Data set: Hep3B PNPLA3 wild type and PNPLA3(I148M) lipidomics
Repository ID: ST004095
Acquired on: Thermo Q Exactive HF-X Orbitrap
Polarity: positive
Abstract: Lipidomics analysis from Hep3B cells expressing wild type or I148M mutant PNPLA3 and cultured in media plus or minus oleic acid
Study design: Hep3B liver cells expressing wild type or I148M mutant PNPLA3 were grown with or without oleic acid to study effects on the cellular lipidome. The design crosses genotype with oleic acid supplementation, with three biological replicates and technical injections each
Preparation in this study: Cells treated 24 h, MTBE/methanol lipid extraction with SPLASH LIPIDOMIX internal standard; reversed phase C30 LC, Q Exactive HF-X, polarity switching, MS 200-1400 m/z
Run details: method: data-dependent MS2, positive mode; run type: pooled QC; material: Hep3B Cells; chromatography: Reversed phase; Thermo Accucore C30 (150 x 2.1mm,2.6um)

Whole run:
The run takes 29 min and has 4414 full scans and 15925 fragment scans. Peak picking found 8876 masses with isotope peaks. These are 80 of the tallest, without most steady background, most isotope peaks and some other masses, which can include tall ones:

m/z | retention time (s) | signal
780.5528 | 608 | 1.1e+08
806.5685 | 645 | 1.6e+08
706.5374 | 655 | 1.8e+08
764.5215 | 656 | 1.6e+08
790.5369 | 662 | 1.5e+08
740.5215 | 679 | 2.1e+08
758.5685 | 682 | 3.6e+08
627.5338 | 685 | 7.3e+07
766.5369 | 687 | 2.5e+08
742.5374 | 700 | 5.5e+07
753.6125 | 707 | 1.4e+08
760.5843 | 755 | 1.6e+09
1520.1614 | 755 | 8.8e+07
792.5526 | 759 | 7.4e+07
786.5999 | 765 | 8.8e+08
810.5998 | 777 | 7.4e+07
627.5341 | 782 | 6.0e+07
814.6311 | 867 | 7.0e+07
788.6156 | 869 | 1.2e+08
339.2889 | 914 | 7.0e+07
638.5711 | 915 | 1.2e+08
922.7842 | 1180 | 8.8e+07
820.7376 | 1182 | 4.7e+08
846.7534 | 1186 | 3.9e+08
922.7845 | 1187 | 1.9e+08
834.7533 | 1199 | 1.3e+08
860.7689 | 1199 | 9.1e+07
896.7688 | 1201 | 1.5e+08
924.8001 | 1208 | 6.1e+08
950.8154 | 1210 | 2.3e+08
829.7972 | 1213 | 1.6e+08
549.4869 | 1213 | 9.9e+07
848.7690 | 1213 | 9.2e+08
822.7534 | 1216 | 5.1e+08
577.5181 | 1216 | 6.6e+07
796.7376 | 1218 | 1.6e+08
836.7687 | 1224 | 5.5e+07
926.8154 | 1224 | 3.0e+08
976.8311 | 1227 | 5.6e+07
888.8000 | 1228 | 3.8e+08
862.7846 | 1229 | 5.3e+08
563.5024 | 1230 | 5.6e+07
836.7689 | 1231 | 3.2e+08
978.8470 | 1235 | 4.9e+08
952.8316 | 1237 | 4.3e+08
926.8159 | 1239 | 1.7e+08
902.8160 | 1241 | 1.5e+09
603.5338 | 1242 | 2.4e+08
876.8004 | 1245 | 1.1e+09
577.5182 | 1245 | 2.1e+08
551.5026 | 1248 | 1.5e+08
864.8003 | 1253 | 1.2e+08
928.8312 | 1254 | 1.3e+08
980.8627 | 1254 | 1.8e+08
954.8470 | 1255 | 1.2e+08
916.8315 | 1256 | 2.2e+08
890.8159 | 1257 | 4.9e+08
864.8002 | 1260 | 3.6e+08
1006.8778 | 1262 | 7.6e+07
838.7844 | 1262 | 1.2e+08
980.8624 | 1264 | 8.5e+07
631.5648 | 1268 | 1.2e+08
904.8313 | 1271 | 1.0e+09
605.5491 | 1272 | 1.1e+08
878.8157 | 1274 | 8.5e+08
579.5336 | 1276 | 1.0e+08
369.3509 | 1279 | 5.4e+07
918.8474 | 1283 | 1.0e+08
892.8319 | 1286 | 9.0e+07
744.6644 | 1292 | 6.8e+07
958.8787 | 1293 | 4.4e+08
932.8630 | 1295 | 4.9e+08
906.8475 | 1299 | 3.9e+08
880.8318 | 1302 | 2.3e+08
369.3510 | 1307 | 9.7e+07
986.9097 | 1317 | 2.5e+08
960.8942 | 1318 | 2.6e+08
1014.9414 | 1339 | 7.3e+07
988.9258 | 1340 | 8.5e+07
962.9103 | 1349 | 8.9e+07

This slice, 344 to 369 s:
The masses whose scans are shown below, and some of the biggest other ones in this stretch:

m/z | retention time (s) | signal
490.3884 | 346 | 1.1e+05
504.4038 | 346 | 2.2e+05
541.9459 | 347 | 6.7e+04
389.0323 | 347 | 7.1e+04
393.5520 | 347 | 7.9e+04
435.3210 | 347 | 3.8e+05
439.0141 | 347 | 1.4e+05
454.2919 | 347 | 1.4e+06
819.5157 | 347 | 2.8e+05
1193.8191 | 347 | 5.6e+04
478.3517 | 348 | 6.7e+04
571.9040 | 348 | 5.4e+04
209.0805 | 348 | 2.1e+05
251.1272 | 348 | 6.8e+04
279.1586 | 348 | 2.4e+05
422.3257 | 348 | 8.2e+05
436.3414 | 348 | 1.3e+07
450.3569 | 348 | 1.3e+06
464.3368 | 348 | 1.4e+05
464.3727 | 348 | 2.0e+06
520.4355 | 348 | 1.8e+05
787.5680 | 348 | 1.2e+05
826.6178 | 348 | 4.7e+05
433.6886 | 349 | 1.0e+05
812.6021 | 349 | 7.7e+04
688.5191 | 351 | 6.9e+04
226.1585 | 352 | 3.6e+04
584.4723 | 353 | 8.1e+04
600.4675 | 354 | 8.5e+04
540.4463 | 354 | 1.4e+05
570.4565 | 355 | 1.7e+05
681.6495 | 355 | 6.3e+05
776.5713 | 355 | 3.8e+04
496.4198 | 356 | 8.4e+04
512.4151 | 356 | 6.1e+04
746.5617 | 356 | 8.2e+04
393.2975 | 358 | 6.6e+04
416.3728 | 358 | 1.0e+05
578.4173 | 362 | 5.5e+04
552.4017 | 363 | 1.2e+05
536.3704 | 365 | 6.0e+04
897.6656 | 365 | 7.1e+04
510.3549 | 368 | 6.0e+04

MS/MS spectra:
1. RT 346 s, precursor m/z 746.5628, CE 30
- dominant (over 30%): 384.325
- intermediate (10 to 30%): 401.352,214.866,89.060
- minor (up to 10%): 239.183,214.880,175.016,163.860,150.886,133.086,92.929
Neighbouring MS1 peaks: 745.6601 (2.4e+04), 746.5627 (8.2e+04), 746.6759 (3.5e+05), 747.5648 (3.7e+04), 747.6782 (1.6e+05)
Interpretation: Formula: undetermined. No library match. The spectrum may be mixed.

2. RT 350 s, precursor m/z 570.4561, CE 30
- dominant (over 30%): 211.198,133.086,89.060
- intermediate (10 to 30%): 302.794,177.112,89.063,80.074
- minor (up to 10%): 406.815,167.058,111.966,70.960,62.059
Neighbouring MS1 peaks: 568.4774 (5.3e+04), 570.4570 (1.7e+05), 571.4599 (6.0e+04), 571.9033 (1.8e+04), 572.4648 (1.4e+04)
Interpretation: Best ion formula, uncertain: C29H64NO9+. The call may need more than this one scan. Some main peaks are unassigned, so the spectrum may be mixed.

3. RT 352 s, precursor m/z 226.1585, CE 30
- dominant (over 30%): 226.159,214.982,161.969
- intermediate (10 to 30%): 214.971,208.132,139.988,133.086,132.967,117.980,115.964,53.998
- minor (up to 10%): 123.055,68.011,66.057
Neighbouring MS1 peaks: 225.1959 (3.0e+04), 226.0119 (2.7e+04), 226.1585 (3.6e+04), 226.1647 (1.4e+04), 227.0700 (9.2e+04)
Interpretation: Formula: undetermined. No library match. The spectrum may be mixed.

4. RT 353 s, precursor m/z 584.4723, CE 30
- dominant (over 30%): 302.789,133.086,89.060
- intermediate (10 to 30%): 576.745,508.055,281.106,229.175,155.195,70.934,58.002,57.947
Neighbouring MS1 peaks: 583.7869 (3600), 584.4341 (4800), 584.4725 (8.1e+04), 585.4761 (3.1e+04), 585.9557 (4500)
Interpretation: Best ion formula, uncertain: C30H66NO9+. Some main peaks are unassigned, so the spectrum may be mixed.

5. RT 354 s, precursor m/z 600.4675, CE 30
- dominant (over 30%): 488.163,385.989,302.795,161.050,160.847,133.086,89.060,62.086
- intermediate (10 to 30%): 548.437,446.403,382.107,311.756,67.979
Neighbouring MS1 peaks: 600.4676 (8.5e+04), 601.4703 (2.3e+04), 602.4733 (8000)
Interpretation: The ion is C30H66NO10+. Some main peaks are unassigned, so the spectrum may be mixed.

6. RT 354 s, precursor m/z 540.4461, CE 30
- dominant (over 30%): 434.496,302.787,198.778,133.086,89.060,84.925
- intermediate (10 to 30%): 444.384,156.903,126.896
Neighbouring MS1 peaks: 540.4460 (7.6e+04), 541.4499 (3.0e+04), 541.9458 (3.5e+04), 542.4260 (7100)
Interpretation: Best ion formula, uncertain: C28H62NO8+. Some main peaks are unassigned, so the spectrum may be mixed.

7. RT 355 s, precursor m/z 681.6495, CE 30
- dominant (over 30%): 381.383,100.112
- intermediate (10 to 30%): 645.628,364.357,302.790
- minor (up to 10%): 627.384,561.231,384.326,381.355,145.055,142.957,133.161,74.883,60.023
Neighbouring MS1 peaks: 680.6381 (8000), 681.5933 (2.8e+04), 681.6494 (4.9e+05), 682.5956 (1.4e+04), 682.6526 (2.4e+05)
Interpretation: The ion is C42H85N2O4+.

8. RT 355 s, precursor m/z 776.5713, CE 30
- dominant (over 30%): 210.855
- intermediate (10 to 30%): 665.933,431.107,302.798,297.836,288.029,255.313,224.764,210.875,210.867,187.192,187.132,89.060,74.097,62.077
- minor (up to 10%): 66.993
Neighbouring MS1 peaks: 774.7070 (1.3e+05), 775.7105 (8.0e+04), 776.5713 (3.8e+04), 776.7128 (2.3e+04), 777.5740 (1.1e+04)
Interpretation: Formula: undetermined. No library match.

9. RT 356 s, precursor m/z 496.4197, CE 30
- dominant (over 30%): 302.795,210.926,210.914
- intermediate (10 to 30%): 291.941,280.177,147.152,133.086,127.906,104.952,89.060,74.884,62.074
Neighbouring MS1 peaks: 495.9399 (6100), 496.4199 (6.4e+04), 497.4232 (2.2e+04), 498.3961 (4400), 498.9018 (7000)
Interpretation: Formula: undetermined. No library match.

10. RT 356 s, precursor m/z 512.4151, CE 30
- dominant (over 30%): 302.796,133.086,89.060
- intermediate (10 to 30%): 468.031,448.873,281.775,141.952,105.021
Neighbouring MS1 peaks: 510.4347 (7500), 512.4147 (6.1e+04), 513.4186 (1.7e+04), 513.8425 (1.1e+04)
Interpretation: Best ion formula, uncertain: C26H58NO8+. Some main peaks are unassigned, so the spectrum may be mixed.

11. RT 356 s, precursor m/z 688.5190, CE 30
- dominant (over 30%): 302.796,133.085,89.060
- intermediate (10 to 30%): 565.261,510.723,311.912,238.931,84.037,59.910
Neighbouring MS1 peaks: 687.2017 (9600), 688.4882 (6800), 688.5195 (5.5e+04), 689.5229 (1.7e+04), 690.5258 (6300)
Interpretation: Best ion formula, uncertain: C34H74NO12+. Some main peaks are unassigned, so the spectrum may be mixed.

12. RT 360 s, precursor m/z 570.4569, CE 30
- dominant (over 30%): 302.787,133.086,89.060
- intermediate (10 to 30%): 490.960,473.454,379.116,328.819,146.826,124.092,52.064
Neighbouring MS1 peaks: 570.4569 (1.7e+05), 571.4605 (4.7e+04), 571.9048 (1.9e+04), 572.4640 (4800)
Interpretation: Likely formula C29H60O9 ([M+NH4]+, ion C29H64NO9+). A better scan would help confirm this. Estimated probability 0.90.
Peak formulas, by exact mass: 89.060 C4H9O2+ | 133.086 C6H13O3+
Structure candidates for C29H60O9 [M+NH4]+, most likely first: CCCCCCCCCCCC(C)OCCOCCOCCOCCOCCOCCOCCOCCO 0.23 | CCCCCCCCCCCCCOCCOCCOCCOCCOCCOCCOCCOCCO 0.13 | CCCCCCCCCCC(CC)OCCOCCOCCOCCOCCOCCOCCOCCO (in silico) 0.03 | CCCCCCC(CCCCCC)OCCOCCOCCOCCOCCOCCOCCOCCO (in silico) 0.03 | none of these 0.58

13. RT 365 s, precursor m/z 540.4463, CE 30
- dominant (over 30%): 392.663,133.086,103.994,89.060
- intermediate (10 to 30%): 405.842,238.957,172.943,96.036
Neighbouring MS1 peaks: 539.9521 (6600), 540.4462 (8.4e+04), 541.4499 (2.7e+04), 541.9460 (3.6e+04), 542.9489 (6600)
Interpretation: Best ion formula, uncertain: C28H62NO8+. Estimated probability 0.57.
Structure candidates for C28H58O8 [M+NH4]+, most likely first: CCCCCCCCCCCCCCOCCOCCOCCOCCOCCOCCOCCO 0.24 | none of these 0.76

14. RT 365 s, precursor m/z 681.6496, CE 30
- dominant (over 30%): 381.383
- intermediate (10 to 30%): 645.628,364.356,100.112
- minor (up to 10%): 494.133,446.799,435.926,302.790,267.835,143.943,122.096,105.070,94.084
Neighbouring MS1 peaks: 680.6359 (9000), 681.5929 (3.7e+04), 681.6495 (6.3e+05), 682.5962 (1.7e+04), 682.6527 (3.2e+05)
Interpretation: The ion is C42H85N2O4+.

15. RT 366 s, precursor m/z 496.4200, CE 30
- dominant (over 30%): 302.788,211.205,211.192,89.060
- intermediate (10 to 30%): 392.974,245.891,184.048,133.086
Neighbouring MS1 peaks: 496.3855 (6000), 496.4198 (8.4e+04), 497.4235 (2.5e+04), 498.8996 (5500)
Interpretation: Formula: undetermined. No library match.

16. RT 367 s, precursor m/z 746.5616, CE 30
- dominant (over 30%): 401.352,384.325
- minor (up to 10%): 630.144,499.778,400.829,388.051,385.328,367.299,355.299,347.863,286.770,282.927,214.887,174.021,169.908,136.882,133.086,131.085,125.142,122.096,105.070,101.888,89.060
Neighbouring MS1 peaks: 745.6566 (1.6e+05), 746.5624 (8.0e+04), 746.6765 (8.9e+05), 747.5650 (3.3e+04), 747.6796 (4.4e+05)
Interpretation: Formula: undetermined. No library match. The spectrum may be mixed.

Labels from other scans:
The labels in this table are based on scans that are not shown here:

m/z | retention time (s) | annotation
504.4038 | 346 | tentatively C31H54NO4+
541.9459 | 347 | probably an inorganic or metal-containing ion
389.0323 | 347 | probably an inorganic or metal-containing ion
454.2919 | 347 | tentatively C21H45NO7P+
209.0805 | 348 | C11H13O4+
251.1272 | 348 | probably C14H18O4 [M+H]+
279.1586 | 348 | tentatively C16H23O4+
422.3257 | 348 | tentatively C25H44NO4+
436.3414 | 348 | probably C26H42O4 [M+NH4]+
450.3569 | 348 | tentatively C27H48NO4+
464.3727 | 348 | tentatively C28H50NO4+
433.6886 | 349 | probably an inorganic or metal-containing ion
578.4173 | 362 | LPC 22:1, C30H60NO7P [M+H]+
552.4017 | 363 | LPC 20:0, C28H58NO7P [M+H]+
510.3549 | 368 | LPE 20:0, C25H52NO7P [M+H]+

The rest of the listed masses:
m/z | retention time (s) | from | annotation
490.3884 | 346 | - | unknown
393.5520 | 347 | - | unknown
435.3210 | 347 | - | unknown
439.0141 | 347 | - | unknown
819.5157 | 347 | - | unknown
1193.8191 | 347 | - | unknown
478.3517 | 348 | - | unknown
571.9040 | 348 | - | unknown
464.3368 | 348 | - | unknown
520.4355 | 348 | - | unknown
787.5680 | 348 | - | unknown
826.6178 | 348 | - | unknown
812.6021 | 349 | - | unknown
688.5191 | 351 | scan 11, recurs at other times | tentatively C34H74NO12+ (the spectrum may be mixed) (perhaps background, or a peak's tail)
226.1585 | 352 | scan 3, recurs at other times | unknown (perhaps background, or a peak's tail)
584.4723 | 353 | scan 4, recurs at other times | tentatively C30H66NO9+ (the spectrum may be mixed) (perhaps background, or a peak's tail)
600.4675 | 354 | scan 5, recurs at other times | probably C30H66NO10+ (the spectrum may be mixed) (perhaps background, or a peak's tail)
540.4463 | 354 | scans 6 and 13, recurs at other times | tentatively C28H62NO8+ (the spectrum may be mixed) (perhaps background, or a peak's tail)
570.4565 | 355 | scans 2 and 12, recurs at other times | probably C29H60O9 [M+NH4]+ (perhaps background, or a peak's tail)
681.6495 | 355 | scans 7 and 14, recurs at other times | probably C42H85N2O4+ (perhaps background, or a peak's tail)
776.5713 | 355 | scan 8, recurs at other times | unknown (perhaps background, or a peak's tail)
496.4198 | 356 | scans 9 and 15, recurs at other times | unknown (perhaps background, or a peak's tail)
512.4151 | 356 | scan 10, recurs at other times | tentatively C26H58NO8+ (the spectrum may be mixed) (perhaps background, or a peak's tail)
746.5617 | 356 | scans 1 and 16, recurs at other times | unknown (perhaps background, or a peak's tail)
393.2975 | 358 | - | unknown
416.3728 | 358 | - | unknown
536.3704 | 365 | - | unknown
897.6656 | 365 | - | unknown